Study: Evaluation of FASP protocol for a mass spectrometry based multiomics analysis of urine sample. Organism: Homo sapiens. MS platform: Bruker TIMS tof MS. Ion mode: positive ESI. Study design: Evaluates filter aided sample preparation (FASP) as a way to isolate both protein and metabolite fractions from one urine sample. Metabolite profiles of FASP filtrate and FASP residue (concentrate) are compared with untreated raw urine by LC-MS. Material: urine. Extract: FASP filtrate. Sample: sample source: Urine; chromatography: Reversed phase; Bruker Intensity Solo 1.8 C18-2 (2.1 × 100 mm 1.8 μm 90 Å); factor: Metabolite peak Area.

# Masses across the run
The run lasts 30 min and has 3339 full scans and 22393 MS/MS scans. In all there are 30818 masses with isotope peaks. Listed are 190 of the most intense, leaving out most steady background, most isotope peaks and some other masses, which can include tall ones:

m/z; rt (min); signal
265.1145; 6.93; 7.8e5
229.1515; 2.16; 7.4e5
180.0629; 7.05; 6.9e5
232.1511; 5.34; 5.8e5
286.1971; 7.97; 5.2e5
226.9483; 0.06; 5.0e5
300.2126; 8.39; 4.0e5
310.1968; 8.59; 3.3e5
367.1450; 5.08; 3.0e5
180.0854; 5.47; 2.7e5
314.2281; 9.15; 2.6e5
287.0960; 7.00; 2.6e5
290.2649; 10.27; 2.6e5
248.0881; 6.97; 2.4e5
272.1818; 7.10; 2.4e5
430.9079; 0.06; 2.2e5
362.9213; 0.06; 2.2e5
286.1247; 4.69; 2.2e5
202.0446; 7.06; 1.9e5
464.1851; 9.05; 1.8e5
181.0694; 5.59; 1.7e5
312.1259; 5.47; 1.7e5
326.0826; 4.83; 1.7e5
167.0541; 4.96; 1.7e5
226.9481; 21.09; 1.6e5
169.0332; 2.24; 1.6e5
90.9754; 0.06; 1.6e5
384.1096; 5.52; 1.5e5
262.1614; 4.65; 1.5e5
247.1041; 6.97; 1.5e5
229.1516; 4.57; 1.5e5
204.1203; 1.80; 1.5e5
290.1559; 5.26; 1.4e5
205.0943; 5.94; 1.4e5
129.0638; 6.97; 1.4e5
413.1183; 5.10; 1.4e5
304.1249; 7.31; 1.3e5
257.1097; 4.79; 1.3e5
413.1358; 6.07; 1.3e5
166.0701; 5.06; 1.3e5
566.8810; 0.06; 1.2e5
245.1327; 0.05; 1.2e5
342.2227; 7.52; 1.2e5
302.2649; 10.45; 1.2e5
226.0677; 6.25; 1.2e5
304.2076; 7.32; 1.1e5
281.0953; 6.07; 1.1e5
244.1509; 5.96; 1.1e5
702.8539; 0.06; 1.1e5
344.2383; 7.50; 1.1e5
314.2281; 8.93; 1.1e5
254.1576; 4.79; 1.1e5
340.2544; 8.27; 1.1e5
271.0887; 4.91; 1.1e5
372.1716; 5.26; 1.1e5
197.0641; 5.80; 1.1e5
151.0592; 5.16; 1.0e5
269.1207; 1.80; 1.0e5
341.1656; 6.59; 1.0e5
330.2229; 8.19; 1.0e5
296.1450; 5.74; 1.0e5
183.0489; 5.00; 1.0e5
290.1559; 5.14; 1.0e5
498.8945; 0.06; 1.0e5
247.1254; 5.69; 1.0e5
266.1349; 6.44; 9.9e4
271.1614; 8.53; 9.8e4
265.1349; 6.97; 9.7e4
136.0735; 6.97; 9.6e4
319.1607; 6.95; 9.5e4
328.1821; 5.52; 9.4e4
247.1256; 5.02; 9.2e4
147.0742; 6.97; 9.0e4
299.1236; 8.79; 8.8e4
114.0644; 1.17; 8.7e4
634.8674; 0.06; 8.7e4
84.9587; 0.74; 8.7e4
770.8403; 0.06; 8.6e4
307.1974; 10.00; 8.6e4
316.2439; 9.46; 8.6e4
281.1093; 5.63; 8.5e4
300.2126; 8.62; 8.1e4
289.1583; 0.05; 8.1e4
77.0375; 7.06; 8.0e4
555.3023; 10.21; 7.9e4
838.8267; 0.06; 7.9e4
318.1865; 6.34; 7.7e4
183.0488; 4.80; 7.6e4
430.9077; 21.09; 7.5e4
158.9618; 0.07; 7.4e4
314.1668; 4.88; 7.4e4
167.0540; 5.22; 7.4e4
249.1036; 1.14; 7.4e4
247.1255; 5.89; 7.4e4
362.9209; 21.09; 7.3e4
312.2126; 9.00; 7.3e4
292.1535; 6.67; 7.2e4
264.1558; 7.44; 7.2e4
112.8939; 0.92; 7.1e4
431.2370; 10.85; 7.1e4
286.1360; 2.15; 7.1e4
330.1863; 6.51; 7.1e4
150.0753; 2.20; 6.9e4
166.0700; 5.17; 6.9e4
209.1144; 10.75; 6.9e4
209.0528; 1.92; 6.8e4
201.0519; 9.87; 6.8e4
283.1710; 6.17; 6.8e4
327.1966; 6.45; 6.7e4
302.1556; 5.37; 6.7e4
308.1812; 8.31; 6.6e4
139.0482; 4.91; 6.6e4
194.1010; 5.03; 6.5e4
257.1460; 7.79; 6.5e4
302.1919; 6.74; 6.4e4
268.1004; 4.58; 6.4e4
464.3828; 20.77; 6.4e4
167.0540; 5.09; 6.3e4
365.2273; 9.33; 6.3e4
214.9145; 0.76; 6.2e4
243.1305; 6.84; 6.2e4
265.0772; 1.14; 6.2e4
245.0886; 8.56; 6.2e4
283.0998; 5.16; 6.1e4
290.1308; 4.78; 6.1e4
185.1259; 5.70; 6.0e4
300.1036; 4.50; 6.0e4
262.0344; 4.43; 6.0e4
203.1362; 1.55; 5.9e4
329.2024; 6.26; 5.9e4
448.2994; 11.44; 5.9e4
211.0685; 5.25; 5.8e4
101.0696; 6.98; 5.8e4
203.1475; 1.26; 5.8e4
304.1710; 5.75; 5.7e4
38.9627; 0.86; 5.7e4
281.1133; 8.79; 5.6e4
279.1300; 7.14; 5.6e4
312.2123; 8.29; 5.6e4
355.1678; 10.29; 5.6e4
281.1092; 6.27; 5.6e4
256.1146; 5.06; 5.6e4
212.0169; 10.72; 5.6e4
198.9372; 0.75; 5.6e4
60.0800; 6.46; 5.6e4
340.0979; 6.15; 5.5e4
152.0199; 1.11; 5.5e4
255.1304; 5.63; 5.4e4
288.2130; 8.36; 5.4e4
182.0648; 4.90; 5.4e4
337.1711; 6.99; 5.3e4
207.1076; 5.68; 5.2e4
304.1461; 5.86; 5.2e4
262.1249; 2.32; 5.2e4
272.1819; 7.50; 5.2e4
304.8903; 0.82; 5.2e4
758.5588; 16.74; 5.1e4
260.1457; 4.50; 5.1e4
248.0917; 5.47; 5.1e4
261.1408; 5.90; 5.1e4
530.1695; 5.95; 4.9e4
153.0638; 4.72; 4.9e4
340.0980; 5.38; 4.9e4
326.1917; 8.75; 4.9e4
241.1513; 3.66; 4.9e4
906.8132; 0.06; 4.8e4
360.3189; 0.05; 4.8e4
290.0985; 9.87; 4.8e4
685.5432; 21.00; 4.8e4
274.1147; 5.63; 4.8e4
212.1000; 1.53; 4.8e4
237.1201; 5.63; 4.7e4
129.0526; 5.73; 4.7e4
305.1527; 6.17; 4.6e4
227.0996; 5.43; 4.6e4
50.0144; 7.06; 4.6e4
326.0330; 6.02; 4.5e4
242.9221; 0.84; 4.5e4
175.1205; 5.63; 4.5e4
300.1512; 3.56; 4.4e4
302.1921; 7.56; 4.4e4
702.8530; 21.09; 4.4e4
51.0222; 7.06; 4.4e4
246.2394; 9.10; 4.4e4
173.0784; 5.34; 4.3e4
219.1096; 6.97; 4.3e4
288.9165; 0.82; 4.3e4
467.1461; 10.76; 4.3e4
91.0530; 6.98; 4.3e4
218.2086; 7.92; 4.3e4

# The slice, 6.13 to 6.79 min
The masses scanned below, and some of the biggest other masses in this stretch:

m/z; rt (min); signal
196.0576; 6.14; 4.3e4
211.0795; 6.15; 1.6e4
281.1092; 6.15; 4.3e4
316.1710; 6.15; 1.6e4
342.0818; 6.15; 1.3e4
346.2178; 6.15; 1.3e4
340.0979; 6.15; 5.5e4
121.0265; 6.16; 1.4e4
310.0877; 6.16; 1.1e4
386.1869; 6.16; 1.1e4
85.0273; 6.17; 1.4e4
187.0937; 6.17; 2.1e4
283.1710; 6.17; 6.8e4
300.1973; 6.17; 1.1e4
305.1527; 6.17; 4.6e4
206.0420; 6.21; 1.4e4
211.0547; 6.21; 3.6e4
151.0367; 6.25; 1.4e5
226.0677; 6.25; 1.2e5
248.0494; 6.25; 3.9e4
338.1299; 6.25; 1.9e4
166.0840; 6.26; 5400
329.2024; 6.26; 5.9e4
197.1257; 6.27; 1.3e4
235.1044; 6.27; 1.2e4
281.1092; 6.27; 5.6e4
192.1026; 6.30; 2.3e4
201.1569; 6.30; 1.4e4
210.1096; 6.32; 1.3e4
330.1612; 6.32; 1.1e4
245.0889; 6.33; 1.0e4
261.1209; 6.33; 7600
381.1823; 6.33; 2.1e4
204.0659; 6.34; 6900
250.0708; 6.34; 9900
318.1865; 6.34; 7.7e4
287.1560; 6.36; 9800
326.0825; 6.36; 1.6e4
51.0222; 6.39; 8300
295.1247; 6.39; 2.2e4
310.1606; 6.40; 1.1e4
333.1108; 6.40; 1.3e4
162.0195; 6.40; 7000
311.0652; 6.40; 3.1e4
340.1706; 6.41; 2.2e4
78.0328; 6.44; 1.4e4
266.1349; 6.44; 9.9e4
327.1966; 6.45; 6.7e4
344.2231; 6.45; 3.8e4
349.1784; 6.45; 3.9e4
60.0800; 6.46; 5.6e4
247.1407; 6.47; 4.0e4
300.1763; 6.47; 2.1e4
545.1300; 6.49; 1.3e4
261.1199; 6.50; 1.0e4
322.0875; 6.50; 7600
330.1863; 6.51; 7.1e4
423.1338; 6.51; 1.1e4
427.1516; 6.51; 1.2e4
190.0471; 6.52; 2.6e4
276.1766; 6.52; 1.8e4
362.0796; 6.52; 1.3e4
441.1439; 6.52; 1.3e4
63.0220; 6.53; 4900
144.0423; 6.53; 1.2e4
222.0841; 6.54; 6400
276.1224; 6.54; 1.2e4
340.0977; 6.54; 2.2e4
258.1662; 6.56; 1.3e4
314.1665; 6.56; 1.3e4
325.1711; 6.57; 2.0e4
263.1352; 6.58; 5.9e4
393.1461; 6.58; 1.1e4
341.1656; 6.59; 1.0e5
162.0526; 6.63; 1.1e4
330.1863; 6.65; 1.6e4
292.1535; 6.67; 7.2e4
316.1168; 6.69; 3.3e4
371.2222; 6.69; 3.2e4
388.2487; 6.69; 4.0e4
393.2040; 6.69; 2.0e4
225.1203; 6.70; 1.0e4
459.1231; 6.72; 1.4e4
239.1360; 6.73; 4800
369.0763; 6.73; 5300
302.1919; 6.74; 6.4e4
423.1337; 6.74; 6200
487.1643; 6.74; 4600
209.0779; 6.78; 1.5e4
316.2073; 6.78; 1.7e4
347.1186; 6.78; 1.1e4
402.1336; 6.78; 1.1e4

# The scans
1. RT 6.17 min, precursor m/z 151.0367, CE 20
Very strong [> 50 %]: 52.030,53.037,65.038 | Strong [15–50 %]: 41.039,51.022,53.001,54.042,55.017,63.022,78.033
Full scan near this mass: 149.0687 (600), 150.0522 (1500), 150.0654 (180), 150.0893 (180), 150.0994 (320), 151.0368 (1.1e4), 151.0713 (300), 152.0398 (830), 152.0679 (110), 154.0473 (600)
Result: Tentative composition C8H7O3+. Possibly formed in the source.
Peak formulas, by exact mass:
  51.022: C4H3+
  53.001: C3HO+ loss of C5H6O2
  53.037: C4H5+ loss of C4H2O3
  55.017: C3H3O+ loss of C5H4O2
  63.022: C5H3+ loss of C3H4O3
  65.038: C5H5+ loss of C3H2O3

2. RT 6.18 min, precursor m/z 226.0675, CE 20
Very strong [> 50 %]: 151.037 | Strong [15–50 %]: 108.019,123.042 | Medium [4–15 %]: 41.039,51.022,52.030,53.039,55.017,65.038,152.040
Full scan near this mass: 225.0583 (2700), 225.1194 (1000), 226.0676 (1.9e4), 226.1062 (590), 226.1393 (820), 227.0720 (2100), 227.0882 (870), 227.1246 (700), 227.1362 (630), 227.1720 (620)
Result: Composition C10H12NO5+; not identified further. Class: Carboxylic acids and derivatives.
Peak formulas, by exact mass:
  41.039: C3H5+
  51.022: C4H3+
  53.039: C4H5+
  55.017: C3H3O+
  65.038: C5H5+
  123.042: C7H7O2+
  151.037: C8H7O3+ loss of C2H5NO2

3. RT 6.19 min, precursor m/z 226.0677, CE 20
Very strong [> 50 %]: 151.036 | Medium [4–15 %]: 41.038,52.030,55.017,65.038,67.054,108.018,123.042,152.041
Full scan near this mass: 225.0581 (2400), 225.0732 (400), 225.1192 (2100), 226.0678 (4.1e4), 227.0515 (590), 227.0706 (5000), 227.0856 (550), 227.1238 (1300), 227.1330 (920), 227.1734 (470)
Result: Composition C10H12NO5+; not identified further. Much of the strong signal is not assigned to this ion.

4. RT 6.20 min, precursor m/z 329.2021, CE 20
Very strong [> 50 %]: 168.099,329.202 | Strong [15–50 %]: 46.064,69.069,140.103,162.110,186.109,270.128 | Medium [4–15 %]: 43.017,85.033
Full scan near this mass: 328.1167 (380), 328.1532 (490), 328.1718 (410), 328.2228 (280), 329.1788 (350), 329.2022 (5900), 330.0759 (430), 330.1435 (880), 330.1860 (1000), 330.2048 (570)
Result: Tentative composition C16H29N2O5+. A better scan would help confirm this.
Candidates for C16H28N2O5 [M+H]+, with the chance of each:
  C[N+](C)(C)CC(CC(=O)[O-])OC(=O)CCC(=O)N1CCCCC1 (in silico) (0.13)
  none of these (0.87)
Peak formulas, by exact mass:
  43.017: C2H3O+
  46.064: C2H8N+
  69.069: C5H9+
  162.110: C7H16NO3+
  168.099: C9H14NO2+
  186.109: C9H16NO3+
  329.202: C16H29N2O5+ precursor

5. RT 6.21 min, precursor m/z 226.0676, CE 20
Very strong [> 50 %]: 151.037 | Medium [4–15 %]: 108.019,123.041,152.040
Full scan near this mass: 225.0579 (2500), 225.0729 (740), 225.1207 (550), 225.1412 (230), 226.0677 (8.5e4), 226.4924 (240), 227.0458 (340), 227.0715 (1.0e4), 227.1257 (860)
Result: Composition C10H12NO5+; not identified further.
Peak formulas, by exact mass:
  151.037: C8H7O3+ loss of C2H5NO2

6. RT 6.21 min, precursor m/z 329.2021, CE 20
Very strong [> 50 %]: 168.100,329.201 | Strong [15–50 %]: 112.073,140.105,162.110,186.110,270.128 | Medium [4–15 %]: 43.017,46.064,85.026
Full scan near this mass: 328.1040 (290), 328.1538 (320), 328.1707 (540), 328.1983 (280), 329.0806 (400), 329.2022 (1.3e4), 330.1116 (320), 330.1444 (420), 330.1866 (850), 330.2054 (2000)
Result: Tentative composition C16H29N2O5+.
Candidates for C16H28N2O5 [M+H]+, with the chance of each:
  C[N+](C)(C)CC(CC(=O)[O-])OC(=O)CCC(=O)N1CCCCC1 (in silico) (0.21)
  none of these (0.79)
Peak formulas, by exact mass:
  43.017: C2H3O+
  46.064: C2H8N+
  85.026: C4H5O2+
  140.105: C8H14NO+
  162.110: C7H16NO3+
  168.100: C9H14NO2+
  186.110: C9H16NO3+

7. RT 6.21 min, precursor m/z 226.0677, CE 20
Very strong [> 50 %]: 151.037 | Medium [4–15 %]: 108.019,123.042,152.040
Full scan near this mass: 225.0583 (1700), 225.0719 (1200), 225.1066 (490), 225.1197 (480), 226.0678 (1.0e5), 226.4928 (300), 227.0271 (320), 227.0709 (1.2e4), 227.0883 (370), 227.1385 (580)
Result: Composition C10H12NO5+; not identified further.
Peak formulas, by exact mass:
  123.042: C7H7O2+
  151.037: C8H7O3+ loss of C2H5NO2

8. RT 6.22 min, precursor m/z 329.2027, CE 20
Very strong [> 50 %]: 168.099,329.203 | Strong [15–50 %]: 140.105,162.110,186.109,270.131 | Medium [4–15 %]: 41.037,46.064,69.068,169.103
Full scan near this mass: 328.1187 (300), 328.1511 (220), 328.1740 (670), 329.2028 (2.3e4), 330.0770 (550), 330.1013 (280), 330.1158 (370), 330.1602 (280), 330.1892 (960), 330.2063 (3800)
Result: Tentative composition C16H29N2O5+.
Candidates for C16H28N2O5 [M+H]+, with the chance of each:
  C[N+](C)(C)CC(CC(=O)[O-])OC(=O)CCC(=O)N1CCCCC1 (in silico) (0.21)
  none of these (0.79)
Peak formulas, by exact mass:
  41.037: C3H5+
  46.064: C2H8N+
  69.068: C5H9+
  140.105: C8H14NO+
  162.110: C7H16NO3+
  168.099: C9H14NO2+
  270.131: C13H20NO5+ loss of C3H9N
  329.203: C16H29N2O5+ precursor

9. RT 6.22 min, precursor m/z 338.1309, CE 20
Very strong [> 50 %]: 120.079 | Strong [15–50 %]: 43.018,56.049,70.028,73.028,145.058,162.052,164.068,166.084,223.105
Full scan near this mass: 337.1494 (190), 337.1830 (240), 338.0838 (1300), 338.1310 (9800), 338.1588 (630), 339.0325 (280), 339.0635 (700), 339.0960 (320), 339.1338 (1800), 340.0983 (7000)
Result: Tentative composition C15H20N3O6+. A better scan would help confirm this.
Candidates for C15H19N3O6 [M+H]+, with the chance of each:
  Asp-Gly-Phe, NC(CC(=O)O)C(=O)NCC(=O)NC(Cc1ccccc1)C(=O)O (0.13)
  Gly-Asp-Phe, NCC(=O)NC(CC(=O)O)C(=O)NC(Cc1ccccc1)C(=O)O (0.06)
  none of these (0.81)
Peak formulas, by exact mass:
  43.018: C2H3O+
  56.049: C3H6N+
  70.028: C3H4NO+
  73.028: C3H5O2+
  120.079: C8H10N+
  145.058: C5H9N2O3+
  164.068: C9H10NO2+
  166.084: C9H12NO2+
  223.105: C11H15N2O3+

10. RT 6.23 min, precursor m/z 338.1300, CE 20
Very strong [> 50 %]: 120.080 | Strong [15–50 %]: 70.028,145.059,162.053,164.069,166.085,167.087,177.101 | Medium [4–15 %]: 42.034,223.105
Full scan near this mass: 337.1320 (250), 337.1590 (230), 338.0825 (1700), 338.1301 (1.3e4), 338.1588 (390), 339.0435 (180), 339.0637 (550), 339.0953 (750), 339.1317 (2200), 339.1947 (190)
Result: Tentative composition C15H20N3O6+. A better scan would help confirm this.
Candidates for C15H19N3O6 [M+H]+, with the chance of each:
  Asp-Gly-Phe, NC(CC(=O)O)C(=O)NCC(=O)NC(Cc1ccccc1)C(=O)O (0.12)
  Gly-Asp-Phe, NCC(=O)NC(CC(=O)O)C(=O)NC(Cc1ccccc1)C(=O)O (0.05)
  none of these (0.83)
Peak formulas, by exact mass:
  42.034: C2H4N+
  70.028: C3H4NO+
  120.080: C8H10N+
  145.059: C5H9N2O3+
  162.053: C9H8NO2+
  164.069: C9H10NO2+
  166.085: C9H12NO2+
  177.101: C10H13N2O+
  223.105: C11H15N2O3+

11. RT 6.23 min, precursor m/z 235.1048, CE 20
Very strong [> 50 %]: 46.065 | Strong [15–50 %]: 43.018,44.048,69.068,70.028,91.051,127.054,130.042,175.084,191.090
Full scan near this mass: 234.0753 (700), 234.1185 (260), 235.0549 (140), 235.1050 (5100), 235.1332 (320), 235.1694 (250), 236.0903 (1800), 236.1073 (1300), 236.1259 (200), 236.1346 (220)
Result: Tentative composition C12H15N2O3+. A better scan would help confirm this.
Peak formulas, by exact mass:
  43.018: C2H3O+
  44.048: C2H6N+
  46.065: C2H8N+
  69.068: C5H9+
  70.028: C3H4NO+
  91.051: C2H7N2O2+
  127.054: C10H7+
  175.084: C10H11N2O+ loss of C2H4O2

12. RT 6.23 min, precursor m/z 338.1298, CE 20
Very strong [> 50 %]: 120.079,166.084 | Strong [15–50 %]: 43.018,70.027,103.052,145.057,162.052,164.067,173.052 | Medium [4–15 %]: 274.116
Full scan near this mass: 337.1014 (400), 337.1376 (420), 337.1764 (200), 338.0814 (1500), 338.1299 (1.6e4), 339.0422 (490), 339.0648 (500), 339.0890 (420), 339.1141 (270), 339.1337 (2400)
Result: Tentative composition C15H20N3O6+. A better scan would help confirm this.
Candidates for C15H19N3O6 [M+H]+, with the chance of each:
  Asp-Gly-Phe, NC(CC(=O)O)C(=O)NCC(=O)NC(Cc1ccccc1)C(=O)O (0.13)
  Gly-Asp-Phe, NCC(=O)NC(CC(=O)O)C(=O)NC(Cc1ccccc1)C(=O)O (0.06)
  none of these (0.81)
Peak formulas, by exact mass:
  43.018: C2H3O+
  70.027: C3H4NO+
  103.052: C8H7+
  120.079: C8H10N+
  162.052: C9H8NO2+
  166.084: C9H12NO2+
  274.116: C14H16N3O3+ loss of CH2O2 + H2O

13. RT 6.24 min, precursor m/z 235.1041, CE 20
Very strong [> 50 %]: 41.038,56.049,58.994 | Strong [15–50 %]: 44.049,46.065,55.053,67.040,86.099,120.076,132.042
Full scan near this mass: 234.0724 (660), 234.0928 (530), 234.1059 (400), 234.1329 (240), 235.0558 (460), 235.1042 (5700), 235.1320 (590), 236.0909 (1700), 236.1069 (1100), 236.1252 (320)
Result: Tentative composition C12H15N2O3+. A better scan would help confirm this.
Peak formulas, by exact mass:
  41.038: C3H5+
  44.049: C2H6N+
  46.065: C2H8N+
  55.053: C4H7+
  56.049: C3H6N+

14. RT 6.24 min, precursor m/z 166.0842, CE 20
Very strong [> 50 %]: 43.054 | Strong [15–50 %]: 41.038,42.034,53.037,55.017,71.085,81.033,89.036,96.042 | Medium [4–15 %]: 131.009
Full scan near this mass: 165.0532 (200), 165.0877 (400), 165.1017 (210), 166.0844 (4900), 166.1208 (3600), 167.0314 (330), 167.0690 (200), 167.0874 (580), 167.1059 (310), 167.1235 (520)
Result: Comes out with scan 9, whose fragments include this mass, so it may be a piece formed before the scan. Going by this scan only: Tentative composition C9H12NO2+.
Candidates for C9H8O2 [M+NH4]+, with the chance of each:
  c1coc(Cc2ccco2)c1 (0.12)
  none of these (0.88)
Peak formulas, by exact mass:
  41.038: C3H5+
  42.034: C2H4N+
  43.054: C3H7+
  53.037: C4H5+
  55.017: C3H3O+
  81.033: C5H5O+ loss of C4H7NO
  96.042: C5H6NO+ loss of C4H6O

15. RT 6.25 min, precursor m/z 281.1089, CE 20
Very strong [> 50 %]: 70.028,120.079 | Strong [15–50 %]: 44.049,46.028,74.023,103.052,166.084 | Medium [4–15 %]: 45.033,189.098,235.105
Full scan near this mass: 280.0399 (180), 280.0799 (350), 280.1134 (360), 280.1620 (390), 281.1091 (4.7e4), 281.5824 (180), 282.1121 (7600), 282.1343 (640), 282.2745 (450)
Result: Likely formula C13H16N2O5 ([M+H]+, ion C13H17N2O5+).
Candidates for C13H16N2O5 [M+H]+, with the chance of each:
  beta-aspartyl-phenylalanine, NC(CC(=O)NC(Cc1ccccc1)C(=O)O)C(=O)O (0.45)
  none of these (0.55)
Peak formulas, by exact mass:
  44.049: C2H6N+
  45.033: C2H5O+
  46.028: CH4NO+
  70.028: C3H4NO+
  74.023: C2H4NO2+
  103.052: C8H7+
  120.079: C8H10N+
  166.084: C9H12NO2+
  235.105: C12H15N2O3+ loss of CH2O2

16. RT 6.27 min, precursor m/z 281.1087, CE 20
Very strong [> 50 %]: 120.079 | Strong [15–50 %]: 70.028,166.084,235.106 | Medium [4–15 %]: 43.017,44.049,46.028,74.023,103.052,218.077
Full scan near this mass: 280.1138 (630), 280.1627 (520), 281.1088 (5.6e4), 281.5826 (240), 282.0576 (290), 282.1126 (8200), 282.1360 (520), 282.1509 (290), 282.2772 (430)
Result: [M+H]+ of C13H16N2O5; best candidate, uncertain: beta-aspartyl-phenylalanine, NC(CC(=O)NC(Cc1ccccc1)C(=O)O)C(=O)O.
Candidates for C13H16N2O5 [M+H]+, with the chance of each:
  beta-aspartyl-phenylalanine, NC(CC(=O)NC(Cc1ccccc1)C(=O)O)C(=O)O (0.59)
  Asp-Phe, NC(CC(=O)O)C(=O)NC(Cc1ccccc1)C(=O)O (0.05)
  none of these (0.36)
Peak formulas, by exact mass:
  43.017: C2H3O+
  44.049: C2H6N+
  46.028: CH4NO+
  70.028: C3H4NO+
  74.023: C2H4NO2+
  103.052: C8H7+
  120.079: C8H10N+
  166.084: C9H12NO2+
  235.106: C12H15N2O3+ loss of CH2O2

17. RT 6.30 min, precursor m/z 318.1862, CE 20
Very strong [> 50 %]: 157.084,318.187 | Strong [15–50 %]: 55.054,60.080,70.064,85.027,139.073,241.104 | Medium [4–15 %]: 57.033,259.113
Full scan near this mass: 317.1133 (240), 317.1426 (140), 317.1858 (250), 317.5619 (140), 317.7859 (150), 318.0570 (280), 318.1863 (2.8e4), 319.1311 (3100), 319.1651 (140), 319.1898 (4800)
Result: Likely the lipid CAR 8:1;O2 (C15H27NO6, [M+H]+).
Peak formulas, by exact mass:
  55.054: C4H7+
  57.033: C3H5O+
  60.080: C3H10N+
  70.064: C4H8N+
  85.027: C4H5O2+
  139.073: C8H11O2+
  157.084: C8H13O3+
  241.104: C12H17O5+
  318.187: C15H28NO6+ precursor

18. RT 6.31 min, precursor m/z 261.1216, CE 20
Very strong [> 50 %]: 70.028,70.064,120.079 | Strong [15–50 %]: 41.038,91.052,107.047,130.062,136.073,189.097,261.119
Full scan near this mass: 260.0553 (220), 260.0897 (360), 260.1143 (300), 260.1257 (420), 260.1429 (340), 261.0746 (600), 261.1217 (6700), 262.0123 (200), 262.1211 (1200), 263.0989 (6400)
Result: Tentative composition C14H17N2O3+.
Peak formulas, by exact mass:
  41.038: C3H5+
  70.028: C3H4NO+
  70.064: C4H8N+
  91.052: C7H7+
  107.047: C7H7O+
  120.079: C8H10N+
  136.073: C8H10NO+
  261.119: C14H17N2O3+ precursor

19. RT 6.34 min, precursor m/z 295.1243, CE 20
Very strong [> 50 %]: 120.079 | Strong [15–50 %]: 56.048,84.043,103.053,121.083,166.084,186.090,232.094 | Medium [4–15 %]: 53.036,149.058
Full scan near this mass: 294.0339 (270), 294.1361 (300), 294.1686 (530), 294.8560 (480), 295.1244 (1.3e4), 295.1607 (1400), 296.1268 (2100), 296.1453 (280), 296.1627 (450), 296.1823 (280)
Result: [M+H]+ of C14H18N2O5; best candidate, uncertain: Glutamylphenylalanine, NC(CCC(=O)NC(Cc1ccccc1)C(=O)O)C(=O)O. Class: Carboxylic acids and derivatives.
Candidates for C14H18N2O5 [M+H]+, with the chance of each:
  Glutamylphenylalanine, NC(CCC(=O)NC(Cc1ccccc1)C(=O)O)C(=O)O (0.61)
  none of these (0.39)
Peak formulas, by exact mass:
  56.048: C3H6N+
  84.043: C4H6NO+
  103.053: C8H7+
  120.079: C8H10N+
  149.058: C9H9O2+
  166.084: C9H12NO2+
  186.090: C12H12NO+
  232.094: C13H14NO3+ loss of CH5NO2

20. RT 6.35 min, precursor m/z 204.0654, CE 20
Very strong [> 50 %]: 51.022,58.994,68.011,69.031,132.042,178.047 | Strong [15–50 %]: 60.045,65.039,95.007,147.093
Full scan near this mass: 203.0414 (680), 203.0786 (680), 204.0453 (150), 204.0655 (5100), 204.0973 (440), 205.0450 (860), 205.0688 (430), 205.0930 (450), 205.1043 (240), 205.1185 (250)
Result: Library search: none. Candidate ion formulas, none certain: C11H10NO3+, score 0.34. Small ions: 68.011 C3H2NO+, 60.045 C2H6NO+.

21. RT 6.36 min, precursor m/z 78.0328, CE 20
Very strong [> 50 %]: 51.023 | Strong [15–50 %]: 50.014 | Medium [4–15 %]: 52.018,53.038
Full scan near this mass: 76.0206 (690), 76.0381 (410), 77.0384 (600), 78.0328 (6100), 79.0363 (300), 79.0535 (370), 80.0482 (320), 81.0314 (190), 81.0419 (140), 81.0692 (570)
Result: Tentative composition C5H4N+.
Peak formulas, by exact mass:
  51.023: C4H3+ loss of HCN

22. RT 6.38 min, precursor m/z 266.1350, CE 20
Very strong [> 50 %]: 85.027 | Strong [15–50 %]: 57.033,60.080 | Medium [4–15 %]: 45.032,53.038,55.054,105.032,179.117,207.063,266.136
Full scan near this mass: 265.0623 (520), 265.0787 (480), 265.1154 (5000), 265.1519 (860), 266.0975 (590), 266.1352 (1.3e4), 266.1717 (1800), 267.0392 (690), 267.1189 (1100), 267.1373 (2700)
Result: Composition C14H20NO4+; not identified further.
Peak formulas, by exact mass:
  45.032: C2H5O+
  53.038: C4H5+
  55.054: C4H7+
  57.033: C3H5O+
  60.080: C3H10N+
  85.027: C4H5O2+
  105.032: C7H5O+
  207.063: C11H11O4+ loss of C3H9N
  266.136: C14H20NO4+ precursor

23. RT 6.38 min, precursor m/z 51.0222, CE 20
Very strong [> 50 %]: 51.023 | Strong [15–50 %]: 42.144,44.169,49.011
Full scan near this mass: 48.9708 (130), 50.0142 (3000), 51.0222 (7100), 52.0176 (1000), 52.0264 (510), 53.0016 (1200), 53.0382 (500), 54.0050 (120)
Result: Composition C4H3+; not identified further. Possibly formed in the source.

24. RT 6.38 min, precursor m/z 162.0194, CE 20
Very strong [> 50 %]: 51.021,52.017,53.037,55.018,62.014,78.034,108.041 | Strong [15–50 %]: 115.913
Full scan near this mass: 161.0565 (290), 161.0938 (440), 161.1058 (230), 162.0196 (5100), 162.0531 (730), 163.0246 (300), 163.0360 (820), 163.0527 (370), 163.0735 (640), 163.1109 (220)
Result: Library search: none. No confident formula. Small ions: 52.017 C3H2N+.

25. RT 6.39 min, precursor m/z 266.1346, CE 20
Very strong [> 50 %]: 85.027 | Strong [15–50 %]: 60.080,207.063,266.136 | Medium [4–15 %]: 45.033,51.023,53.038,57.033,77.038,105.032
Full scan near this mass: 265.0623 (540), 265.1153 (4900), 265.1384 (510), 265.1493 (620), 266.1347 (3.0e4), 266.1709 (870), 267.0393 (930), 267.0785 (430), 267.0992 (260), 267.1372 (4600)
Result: Composition C14H20NO4+; not identified further.
Peak formulas, by exact mass:
  45.033: C2H5O+
  51.023: C4H3+
  53.038: C4H5+
  57.033: C3H5O+
  60.080: C3H10N+
  77.038: C6H5+
  85.027: C4H5O2+
  105.032: C7H5O+
  207.063: C11H11O4+ loss of C3H9N
  266.136: C14H20NO4+ precursor

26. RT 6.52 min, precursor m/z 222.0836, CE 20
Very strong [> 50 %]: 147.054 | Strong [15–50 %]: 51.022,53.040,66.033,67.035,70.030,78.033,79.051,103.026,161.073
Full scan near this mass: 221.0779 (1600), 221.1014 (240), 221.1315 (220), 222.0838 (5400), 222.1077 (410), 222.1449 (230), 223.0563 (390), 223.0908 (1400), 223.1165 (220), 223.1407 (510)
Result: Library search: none. No confident formula. Mass differences fit C2H5NO2 to 147.054. Small ions: 70.030 C3H4NO+, 53.040 C4H5+.

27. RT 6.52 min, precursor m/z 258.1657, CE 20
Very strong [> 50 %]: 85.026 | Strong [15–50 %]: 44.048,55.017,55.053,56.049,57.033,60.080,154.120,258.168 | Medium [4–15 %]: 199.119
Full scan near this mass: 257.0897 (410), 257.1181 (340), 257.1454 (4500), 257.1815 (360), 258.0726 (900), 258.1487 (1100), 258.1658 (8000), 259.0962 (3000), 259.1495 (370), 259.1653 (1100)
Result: A weak lead: CAR 6:1, C13H23NO4, [M+H]+. A better scan would help confirm this.
Peak formulas, by exact mass:
  44.048: C2H6N+
  55.017: C3H3O+
  55.053: C4H7+
  56.049: C3H6N+
  57.033: C3H5O+
  60.080: C3H10N+
  85.026: C4H5O2+
  154.120: C9H16NO+
  258.168: C13H24NO4+ precursor

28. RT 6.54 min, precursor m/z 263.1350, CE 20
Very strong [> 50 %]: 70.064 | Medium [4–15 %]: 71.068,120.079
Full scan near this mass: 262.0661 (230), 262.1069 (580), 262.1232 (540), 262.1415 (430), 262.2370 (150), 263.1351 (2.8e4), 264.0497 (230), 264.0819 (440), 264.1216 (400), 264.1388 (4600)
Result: [M+H]+ of C14H18N2O3; a weak lead is Prolylyphenylalanine, O=C(O)C(Cc1ccccc1)NC(=O)C1CCCN1 or something close to it. Class: Carboxylic acids and derivatives.
Peak formulas, by exact mass:
  70.064: C4H8N+
  120.079: C8H10N+

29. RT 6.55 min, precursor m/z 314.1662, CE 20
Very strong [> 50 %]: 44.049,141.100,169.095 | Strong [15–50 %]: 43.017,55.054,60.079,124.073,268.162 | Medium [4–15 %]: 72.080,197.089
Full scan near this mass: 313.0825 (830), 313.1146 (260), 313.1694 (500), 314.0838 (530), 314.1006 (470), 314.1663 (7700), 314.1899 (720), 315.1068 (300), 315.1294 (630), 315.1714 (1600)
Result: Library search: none. Candidate ion formulas, none certain: C14H24N3O5+, score 0.11. Mass differences fit CH2O2 to 268.162. Small ions: 72.080 C4H10N+, 60.079 C3H10N+, 55.054 C4H7+, 44.049 C2H6N+, 43.017 C2H3O+.

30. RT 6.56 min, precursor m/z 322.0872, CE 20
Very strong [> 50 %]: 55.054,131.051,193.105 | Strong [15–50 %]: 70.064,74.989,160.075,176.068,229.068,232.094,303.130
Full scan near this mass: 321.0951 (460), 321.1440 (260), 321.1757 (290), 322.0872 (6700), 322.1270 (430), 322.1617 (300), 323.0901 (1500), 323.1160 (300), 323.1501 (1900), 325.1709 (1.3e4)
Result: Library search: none. Candidate ion formulas, none certain: C11H20N3O4S2+, score 0.10. Small ions: 70.064 C4H8N+, 55.054 C4H7+. Often a marker: 70.064 (proline immonium); isomers are possible.

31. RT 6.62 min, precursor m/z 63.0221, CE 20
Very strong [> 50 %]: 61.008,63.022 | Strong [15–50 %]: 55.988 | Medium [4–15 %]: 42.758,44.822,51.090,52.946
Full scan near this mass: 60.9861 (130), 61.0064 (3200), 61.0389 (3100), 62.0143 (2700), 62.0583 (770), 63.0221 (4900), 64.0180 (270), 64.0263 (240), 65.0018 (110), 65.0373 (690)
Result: Tentative composition C5H3+. Possibly formed in the source.

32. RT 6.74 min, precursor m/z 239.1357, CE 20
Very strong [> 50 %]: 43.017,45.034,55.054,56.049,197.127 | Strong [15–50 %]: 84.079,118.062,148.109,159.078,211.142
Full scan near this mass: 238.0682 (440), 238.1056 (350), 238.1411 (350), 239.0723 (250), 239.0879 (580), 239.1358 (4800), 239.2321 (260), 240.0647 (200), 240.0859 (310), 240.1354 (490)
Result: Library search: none. Candidate ion formulas, none certain: C12H19N2O3+, score 0.23. Mass differences fit CO to 211.142, C2H2O to 197.127. Small ions: 84.079 C5H10N+, 56.049 C3H6N+, 55.054 C4H7+, 45.034 C2H5O+, 43.017 C2H3O+. Often a marker: 84.079 (lysine or pipecolate immonium); isomers are possible.

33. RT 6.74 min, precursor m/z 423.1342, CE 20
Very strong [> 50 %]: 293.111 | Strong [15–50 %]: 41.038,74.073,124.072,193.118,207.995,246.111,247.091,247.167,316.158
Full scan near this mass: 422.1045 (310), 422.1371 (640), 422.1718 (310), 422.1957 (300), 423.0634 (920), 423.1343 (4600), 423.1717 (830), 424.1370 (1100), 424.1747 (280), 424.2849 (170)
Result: Tentative composition C19H23N2O9+. Another ion of the same compound would help confirm this.
Peak formulas, by exact mass:
  41.038: C3H5+
  193.118: C7H17N2O4+
  246.111: C14H16NO3+
  247.091: C9H15N2O6+
  247.167: C16H23O2+
  293.111: C14H17N2O5+

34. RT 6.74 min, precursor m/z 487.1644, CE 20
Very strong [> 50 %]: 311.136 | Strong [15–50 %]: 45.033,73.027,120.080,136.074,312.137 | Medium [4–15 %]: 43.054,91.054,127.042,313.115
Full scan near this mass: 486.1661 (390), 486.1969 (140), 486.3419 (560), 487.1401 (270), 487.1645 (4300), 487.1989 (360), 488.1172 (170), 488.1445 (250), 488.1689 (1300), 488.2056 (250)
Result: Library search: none. Candidate ion formulas, none certain: C19H27N4O11+, score 0.14. Mass differences fit C6H8O6 to 311.136. Small ions: 73.027 C3H5O2+, 45.033 C2H5O+, 43.054 C3H7+.

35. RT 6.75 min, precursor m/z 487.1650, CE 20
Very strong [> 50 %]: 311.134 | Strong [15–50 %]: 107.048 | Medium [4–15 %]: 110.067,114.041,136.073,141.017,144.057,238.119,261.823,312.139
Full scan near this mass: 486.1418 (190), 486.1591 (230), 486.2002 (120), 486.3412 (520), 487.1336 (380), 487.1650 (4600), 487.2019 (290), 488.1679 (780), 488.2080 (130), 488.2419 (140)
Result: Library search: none. No confident formula. Mass differences fit C6H8O6 to 311.134.

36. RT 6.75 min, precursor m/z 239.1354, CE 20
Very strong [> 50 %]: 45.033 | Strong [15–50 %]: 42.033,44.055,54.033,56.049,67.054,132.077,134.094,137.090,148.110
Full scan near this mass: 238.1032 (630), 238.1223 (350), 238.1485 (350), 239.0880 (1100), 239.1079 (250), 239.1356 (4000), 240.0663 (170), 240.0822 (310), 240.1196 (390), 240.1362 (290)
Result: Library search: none. Candidate ion formulas, none certain: C12H19N2O3+, score 0.60. The first would be C12H18N2O3 as [M+H]+. Under C12H19N2O3+: fragment formulas: 148.110 C10H14N+, 137.090 C4H13N2O3+, 134.094 C9H12N+, 67.054 C5H7+, 56.049 C3H6N+, 54.033 C3H4N+, 45.033 C2H5O+, 42.033 C2H4N+.

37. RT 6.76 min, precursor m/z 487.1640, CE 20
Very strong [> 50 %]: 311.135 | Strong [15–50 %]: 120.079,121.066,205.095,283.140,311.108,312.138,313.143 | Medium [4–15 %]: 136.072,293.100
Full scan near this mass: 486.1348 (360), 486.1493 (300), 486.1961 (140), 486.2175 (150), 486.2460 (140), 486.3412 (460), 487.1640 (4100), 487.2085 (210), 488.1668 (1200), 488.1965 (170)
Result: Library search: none. Candidate ion formulas, none certain: C19H27N4O11+, score 0.14. Mass differences fit C6H8O6 to 311.135.

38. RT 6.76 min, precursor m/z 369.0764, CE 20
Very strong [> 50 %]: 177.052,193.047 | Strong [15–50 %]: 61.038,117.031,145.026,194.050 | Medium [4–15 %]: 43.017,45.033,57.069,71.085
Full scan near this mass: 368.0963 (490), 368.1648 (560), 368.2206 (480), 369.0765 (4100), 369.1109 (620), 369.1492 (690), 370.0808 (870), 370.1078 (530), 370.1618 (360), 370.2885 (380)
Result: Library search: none. No confident formula. Mass differences fit C6H8O6 to 193.047. Small ions: 71.085 C5H11+, 57.069 C4H9+, 45.033 C2H5O+, 43.017 C2H3O+.

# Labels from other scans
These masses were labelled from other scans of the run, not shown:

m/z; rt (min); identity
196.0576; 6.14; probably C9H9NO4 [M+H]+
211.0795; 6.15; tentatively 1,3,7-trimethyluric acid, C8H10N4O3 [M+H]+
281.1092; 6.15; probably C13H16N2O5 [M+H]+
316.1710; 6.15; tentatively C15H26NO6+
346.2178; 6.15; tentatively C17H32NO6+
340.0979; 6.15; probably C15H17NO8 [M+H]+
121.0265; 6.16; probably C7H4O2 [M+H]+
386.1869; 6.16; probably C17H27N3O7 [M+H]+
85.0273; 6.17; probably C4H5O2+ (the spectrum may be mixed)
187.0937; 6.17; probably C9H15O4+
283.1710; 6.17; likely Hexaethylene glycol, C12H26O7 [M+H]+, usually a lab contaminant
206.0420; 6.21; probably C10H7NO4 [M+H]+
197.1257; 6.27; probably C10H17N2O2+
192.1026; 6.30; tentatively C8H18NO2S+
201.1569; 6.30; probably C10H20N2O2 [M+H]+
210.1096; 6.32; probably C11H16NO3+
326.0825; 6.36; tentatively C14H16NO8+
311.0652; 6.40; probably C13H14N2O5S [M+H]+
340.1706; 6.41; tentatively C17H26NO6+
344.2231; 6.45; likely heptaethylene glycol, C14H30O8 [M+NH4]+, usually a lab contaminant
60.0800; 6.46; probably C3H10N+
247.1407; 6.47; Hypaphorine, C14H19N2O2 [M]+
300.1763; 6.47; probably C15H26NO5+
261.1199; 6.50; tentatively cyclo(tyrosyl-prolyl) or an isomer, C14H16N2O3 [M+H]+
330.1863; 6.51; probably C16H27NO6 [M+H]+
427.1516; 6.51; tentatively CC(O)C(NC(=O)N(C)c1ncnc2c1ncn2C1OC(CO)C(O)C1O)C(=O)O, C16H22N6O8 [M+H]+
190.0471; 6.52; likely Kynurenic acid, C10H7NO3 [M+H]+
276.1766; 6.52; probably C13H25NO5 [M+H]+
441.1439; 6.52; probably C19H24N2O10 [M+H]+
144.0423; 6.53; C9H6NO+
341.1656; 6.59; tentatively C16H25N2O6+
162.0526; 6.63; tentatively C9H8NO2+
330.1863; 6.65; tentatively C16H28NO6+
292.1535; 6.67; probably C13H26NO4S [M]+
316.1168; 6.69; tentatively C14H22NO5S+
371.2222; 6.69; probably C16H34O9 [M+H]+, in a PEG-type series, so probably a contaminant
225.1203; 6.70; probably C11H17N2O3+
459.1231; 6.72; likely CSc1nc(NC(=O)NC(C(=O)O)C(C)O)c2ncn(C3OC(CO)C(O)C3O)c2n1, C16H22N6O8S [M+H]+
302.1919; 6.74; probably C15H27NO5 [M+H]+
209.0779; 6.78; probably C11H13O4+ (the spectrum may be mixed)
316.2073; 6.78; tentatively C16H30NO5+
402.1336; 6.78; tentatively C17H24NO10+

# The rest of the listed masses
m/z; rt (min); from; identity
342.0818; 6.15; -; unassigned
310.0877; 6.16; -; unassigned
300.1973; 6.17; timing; probably [M+NH4]+ of the molecule that gives 283.1710 (likely Hexaethylene glycol), usually a lab contaminant
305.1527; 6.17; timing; probably [M+Na]+ of the molecule that gives 283.1710 (likely Hexaethylene glycol), usually a lab contaminant
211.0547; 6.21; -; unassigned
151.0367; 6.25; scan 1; tentatively C8H7O3+
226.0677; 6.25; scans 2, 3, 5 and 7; C10H12NO5+
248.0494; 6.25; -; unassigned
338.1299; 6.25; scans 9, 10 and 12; tentatively C15H20N3O6+
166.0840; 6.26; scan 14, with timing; C9H12NO2+, probably an in-source fragment of the molecule that gives 281.1092 (tentatively beta-aspartyl-phenylalanine)
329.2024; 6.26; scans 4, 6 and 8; tentatively C16H29N2O5+
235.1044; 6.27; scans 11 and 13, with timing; C12H15N2O3+, probably an in-source fragment of the molecule that gives 281.1092 (tentatively beta-aspartyl-phenylalanine)
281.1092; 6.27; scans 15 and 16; tentatively beta-aspartyl-phenylalanine, C13H16N2O5 [M+H]+
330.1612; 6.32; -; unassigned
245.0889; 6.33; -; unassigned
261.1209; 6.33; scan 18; tentatively C14H17N2O3+
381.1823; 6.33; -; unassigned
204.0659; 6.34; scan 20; unassigned
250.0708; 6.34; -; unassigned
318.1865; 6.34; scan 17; likely CAR 8:1;O2, C15H27NO6 [M+H]+
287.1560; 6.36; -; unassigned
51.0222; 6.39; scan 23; probably C4H3+
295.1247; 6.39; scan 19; tentatively Glutamylphenylalanine, C14H18N2O5 [M+H]+
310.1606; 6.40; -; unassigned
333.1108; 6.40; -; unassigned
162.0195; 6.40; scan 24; unassigned
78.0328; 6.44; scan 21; tentatively C5H4N+
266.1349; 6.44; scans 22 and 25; C14H20NO4+
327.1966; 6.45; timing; probably [M+H]+ of the molecule that gives 344.2231 (likely heptaethylene glycol), usually a lab contaminant
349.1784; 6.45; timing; probably [M+Na]+ of the molecule that gives 344.2231 (likely heptaethylene glycol), usually a lab contaminant
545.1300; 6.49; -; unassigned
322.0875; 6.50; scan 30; unassigned
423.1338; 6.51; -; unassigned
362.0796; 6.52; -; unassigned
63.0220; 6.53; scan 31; tentatively C5H3+
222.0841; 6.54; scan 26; unassigned
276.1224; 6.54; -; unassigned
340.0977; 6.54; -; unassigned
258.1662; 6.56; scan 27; tentatively CAR 6:1, C13H23NO4 [M+H]+
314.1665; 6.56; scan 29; unassigned
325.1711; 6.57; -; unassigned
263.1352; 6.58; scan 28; tentatively Prolylyphenylalanine or an isomer, C14H18N2O3 [M+H]+
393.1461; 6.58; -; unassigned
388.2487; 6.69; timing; probably [M+NH4]+ of the molecule that gives 371.2222 (C16H34O9), in a PEG-type series, so probably a contaminant
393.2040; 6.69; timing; probably [M+Na]+ of the molecule that gives 371.2222 (C16H34O9), in a PEG-type series, so probably a contaminant
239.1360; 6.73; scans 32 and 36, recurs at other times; unassigned (perhaps background, or a peak's tail)
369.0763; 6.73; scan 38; unassigned
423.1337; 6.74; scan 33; tentatively C19H23N2O9+
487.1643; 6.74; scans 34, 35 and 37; unassigned
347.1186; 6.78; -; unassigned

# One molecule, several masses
- At 6.17 min, 3 masses probably come from one molecule, likely Hexaethylene glycol (C12H26O7), usually a lab contaminant: 283.1710 [M+H]+, 305.1527 [M+Na]+ and 300.1973 [M+NH4]+.
- At 6.27 min, 3 masses probably come from one molecule, tentatively beta-aspartyl-phenylalanine (C13H16N2O5): 281.1092 [M+H]+, 166.0840 fragment and 235.1044 fragment.
- At 6.45 min, 3 masses probably come from one molecule, likely heptaethylene glycol (C14H30O8), usually a lab contaminant: 344.2231 [M+NH4]+, 327.1966 [M+H]+ and 349.1784 [M+Na]+.
- At 6.69 min, 3 masses probably come from one molecule, C16H34O9, in a PEG-type series, so probably a contaminant: 371.2222 [M+H]+, 393.2040 [M+Na]+ and 388.2487 [M+NH4]+.